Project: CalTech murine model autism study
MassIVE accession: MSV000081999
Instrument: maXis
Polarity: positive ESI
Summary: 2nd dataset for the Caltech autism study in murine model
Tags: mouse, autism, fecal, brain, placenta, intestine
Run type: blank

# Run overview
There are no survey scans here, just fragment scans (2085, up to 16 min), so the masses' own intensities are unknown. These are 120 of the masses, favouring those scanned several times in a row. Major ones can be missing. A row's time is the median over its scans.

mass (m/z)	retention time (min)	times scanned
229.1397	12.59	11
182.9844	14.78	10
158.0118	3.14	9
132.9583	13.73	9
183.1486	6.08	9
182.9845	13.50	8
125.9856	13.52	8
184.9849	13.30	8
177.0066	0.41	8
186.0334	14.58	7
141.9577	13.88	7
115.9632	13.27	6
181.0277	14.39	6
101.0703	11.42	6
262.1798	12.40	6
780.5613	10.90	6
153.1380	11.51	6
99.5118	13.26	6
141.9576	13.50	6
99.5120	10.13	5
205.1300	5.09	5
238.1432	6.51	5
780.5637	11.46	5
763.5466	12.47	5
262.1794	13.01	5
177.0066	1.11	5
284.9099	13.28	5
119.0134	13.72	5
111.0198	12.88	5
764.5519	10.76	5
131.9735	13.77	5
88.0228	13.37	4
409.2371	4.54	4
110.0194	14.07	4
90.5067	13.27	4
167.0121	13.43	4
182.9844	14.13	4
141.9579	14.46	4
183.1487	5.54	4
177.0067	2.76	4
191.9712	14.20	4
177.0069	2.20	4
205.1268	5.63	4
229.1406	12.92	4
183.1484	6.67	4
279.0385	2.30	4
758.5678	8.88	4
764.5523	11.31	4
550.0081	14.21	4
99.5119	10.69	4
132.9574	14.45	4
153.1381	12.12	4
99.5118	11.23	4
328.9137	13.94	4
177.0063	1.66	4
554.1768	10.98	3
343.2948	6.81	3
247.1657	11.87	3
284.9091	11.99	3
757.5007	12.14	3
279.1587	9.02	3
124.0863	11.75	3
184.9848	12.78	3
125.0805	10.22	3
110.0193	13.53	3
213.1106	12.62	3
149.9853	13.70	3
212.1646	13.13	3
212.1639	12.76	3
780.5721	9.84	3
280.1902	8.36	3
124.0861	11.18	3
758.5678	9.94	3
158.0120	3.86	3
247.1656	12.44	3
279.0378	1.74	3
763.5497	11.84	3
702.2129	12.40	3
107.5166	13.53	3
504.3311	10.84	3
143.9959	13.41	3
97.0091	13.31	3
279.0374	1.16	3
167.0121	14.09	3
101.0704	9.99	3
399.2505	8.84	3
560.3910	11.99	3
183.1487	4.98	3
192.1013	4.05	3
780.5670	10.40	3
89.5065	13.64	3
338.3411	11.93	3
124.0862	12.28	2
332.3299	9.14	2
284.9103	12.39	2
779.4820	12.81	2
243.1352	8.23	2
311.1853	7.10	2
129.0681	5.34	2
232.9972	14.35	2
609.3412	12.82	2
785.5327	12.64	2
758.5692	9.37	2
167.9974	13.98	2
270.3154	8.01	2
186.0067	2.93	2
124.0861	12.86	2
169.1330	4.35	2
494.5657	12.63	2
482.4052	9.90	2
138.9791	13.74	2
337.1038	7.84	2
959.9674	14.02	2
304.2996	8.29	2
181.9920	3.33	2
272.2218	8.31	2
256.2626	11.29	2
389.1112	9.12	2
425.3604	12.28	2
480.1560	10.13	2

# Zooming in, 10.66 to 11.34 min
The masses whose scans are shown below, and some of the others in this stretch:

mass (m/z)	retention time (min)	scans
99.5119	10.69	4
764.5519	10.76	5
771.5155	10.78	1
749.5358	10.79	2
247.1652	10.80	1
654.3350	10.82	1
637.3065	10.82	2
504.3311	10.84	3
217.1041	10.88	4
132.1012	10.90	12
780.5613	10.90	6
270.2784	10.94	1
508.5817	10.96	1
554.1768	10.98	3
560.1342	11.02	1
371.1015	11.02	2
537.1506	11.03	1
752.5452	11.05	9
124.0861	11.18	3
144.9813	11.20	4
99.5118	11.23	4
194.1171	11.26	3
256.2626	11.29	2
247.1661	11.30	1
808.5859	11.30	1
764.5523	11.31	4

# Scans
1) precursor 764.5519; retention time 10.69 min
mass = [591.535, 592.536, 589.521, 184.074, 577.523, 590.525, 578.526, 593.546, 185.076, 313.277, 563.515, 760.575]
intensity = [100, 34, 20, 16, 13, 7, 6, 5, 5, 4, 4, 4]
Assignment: Ion formula probably C41H80O10P+.

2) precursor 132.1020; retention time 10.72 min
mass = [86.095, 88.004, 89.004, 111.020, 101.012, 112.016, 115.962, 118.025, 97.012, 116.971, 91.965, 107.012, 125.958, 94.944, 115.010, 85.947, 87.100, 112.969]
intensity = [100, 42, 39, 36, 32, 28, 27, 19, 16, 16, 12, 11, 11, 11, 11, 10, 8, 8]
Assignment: Precursor loses CH2O2 to 86.095.

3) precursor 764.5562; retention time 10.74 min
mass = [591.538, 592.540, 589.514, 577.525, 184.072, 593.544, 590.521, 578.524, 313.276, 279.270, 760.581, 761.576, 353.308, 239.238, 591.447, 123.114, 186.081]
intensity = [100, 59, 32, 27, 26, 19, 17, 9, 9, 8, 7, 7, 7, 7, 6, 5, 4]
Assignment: Ion formula probably C41H80O10P+.

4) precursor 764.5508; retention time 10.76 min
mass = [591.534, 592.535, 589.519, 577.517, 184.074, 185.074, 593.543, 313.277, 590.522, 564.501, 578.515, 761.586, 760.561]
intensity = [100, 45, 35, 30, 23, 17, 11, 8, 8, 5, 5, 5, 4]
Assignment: Ion formula probably C41H80O10P+.

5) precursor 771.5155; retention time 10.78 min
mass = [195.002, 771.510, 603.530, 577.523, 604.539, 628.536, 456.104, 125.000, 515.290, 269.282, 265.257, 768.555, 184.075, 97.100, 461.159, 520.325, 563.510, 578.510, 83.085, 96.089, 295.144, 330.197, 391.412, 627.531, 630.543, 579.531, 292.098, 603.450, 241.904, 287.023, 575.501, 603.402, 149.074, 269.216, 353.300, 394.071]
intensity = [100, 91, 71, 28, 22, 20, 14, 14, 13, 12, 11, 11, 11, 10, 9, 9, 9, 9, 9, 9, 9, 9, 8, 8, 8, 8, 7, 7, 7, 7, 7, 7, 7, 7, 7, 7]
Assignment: C40H77NaO10P+; most likely C40H77O10P as [M+Na]+. No structure assigned.
Peak assignments:
- 83.085 C6H11+
- 97.100 C7H13+
- 195.002 C3H9NaO6P+
- 269.282 C18H37O+
- 353.300 C20H42NaO3+
- 627.531 C39H72NaO4+
- 771.510 C40H77NaO10P+ precursor

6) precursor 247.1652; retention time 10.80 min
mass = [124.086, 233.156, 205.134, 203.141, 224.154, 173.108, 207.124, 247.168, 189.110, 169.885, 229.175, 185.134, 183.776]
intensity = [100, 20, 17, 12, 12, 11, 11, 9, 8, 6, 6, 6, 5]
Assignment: Ion formula probably C12H19N6+. A better scan would help confirm this.
Peak assignments:
- 124.086 C6H10N3+
- 247.168 C12H19N6+ precursor

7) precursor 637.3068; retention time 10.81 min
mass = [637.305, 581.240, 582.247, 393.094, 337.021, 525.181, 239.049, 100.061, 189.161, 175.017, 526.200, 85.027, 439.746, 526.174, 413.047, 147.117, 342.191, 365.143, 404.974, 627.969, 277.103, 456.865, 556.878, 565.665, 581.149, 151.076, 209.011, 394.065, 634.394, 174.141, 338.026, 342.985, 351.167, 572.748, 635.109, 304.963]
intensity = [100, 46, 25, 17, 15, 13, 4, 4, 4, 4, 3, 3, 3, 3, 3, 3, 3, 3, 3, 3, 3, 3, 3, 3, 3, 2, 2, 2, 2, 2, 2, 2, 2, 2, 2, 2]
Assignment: Ion formula probably C23H46N6NaO13+. A better scan would help confirm this.
Peak assignments:
- 85.027 C4H5O2+
- 147.117 C11H15+
- 151.076 C9H11O2+
- 351.167 C15H27O9+
- 393.094 C9H18N6NaO10+
- 581.240 C19H38N6NaO13+ loss of C4H8
- 637.305 C23H46N6NaO13+ precursor

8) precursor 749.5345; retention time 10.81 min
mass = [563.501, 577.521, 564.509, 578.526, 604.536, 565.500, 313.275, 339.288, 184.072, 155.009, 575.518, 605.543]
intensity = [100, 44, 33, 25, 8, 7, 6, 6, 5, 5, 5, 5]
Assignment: Elutes with scan 5, and the two masses fit one molecule, C40H77O10P, as [M+Na]+ there and [M+H]+ here. That would make the ion C40H78O10P+.
Peak assignments:
- 313.275 C19H37O3+
- 339.288 C21H39O3+
- 563.501 C36H67O4+
- 565.500 C39H65O2+
- 577.521 C37H69O4+

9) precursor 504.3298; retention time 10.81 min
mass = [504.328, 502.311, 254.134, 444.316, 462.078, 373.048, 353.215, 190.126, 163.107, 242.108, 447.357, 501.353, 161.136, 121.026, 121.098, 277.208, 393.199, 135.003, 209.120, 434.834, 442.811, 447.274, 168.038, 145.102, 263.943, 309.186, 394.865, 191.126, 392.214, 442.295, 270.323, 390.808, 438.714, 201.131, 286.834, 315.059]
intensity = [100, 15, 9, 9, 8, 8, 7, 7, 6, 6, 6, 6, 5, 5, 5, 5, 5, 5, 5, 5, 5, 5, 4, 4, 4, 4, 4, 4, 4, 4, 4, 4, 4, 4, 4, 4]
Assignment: Unknown.

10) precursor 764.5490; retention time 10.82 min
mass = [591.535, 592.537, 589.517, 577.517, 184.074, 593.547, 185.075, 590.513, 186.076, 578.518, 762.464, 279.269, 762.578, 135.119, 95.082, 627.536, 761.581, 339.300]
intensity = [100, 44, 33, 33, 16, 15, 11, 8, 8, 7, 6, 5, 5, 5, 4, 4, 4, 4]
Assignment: Ion formula probably C41H80O10P+.

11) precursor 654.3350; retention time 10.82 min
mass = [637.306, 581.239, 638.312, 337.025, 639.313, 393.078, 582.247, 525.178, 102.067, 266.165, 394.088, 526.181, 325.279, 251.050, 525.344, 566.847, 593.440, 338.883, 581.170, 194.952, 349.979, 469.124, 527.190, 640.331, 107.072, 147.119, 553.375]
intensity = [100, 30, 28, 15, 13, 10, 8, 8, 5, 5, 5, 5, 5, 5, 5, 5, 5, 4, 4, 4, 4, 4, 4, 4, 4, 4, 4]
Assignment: Ion formula probably C33H54NO8P2+. The call may need more than this one scan.
Structure candidates for C33H50O8P2 [M+NH4]+, most likely first:
- CC(C)(C)c1ccc(OP2(=O)OCC3(CO2)COP(=O)(Oc2ccc(C(C)(C)C)cc2C(C)(C)C)OC3)c(C(C)(C)C)c1, p=0.30
- not listed, p=0.70
Peak assignments:
- 525.178 C25H35O8P2+
- 581.239 C29H43O8P2+ loss of C4H11N
- 637.306 C33H51O8P2+ loss of NH3

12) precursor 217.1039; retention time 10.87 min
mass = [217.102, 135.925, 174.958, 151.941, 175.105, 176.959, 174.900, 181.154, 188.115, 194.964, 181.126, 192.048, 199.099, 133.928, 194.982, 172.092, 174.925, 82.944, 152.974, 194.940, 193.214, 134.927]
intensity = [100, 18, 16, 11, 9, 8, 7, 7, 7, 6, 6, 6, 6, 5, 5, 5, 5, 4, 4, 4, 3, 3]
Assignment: Likely inorganic or metal-containing ion. A better scan would help confirm this.

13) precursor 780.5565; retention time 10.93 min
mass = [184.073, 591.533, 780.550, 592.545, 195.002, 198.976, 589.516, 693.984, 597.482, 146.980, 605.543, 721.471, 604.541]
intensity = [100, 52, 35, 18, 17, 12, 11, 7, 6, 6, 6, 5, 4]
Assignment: C44H79NO8P+; most likely C44H78NO8P as [M+H]+. No structure assigned.
Peak assignments:
- 184.073 C5H15NO4P+
- 589.516 C38H69O4+
- 591.533 C38H71O4+
- 780.550 C44H79NO8P+ precursor

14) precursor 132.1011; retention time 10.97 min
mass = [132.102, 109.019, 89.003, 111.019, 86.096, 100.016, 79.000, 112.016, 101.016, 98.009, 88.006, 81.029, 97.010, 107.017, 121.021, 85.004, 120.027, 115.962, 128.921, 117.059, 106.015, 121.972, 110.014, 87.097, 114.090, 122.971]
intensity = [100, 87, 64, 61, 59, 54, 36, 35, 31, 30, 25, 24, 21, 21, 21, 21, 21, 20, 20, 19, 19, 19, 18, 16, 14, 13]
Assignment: Ion formula C6H14NO2+; adduct and structure open. A better scan would help confirm this. Some main peaks are unassigned, so the spectrum may be mixed.

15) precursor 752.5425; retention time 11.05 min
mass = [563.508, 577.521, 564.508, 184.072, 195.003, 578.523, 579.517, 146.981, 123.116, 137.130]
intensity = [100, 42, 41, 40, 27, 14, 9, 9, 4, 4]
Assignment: Ion formula C39H79NO10P+; adduct and structure open.

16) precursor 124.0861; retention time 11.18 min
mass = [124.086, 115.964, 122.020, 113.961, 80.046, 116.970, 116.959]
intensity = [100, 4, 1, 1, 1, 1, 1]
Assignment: Ion formula C6H10N3+; adduct and structure open. A better scan would help confirm this.

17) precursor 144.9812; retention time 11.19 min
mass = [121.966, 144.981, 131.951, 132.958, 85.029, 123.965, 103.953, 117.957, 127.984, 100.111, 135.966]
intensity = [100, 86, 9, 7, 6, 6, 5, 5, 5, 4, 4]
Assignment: Ion formula probably C2H7ClO3P+. A better scan would help confirm this. Some main peaks are unassigned, so the spectrum may be mixed.

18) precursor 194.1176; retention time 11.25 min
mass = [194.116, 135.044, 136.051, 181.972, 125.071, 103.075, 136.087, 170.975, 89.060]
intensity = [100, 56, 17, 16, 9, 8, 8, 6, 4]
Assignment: Ion formula C11H16NO2+; adduct and structure open.
Peak assignments:
- 103.075 C5H11O2+ loss of C6H5N
- 135.044 C8H7O2+ loss of C3H9N
- 194.116 C11H16NO2+ precursor

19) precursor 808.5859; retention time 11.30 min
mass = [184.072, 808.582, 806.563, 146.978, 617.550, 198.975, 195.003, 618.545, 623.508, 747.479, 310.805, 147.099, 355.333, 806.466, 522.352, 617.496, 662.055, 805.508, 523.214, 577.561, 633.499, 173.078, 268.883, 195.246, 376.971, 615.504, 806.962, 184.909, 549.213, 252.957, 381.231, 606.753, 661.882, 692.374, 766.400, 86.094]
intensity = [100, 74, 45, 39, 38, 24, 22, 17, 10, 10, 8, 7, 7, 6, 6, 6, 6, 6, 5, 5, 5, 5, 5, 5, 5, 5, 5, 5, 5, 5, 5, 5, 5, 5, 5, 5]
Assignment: C46H83NO8P+; most likely C46H82NO8P as [M+H]+. No structure assigned.
Peak assignments:
- 184.072 C5H15NO4P+
- 355.333 C26H43+
- 522.352 C26H53NO7P+
- 617.550 C40H73O4+
- 618.545 C39H72NO4+
- 633.499 C39H70O4P+
- 808.582 C46H83NO8P+ precursor

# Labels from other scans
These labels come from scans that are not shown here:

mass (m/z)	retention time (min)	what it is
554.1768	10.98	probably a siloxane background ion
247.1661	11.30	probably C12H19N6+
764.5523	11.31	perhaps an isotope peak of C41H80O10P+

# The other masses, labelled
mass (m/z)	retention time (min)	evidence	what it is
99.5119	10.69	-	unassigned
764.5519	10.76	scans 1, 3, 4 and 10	perhaps an isotope peak of C41H80O10P+
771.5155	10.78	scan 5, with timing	probably [M+Na]+ of the molecule that gives 749.5358 (C40H77O10P)
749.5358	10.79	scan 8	probably C40H77O10P [M+H]+
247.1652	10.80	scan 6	tentatively C12H19N6+
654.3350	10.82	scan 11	tentatively C33H54NO8P2+
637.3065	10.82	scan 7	tentatively C23H46N6NaO13+
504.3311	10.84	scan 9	unassigned
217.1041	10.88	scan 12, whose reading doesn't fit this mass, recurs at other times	unassigned (perhaps background, or a peak's tail)
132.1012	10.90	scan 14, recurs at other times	probably C6H14NO2+ (the spectrum may be mixed) (perhaps background, or a peak's tail)
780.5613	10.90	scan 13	probably C44H78NO8P [M+H]+
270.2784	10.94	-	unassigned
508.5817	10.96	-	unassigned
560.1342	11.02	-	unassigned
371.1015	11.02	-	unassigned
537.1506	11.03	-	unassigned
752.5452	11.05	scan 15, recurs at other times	probably C39H79NO10P+ (perhaps background, or a peak's tail)
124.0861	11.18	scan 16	probably C6H10N3+
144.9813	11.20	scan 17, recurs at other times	tentatively C2H7ClO3P+ (the spectrum may be mixed) (perhaps background, or a peak's tail)
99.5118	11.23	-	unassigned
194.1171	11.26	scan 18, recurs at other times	C11H16NO2+ (perhaps background, or a peak's tail)
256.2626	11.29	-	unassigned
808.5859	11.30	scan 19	probably C46H82NO8P [M+H]+

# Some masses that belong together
- At 10.79 min, 2 masses probably come from one molecule, C40H77O10P: 749.5358 [M+H]+ and 771.5155 [M+Na]+.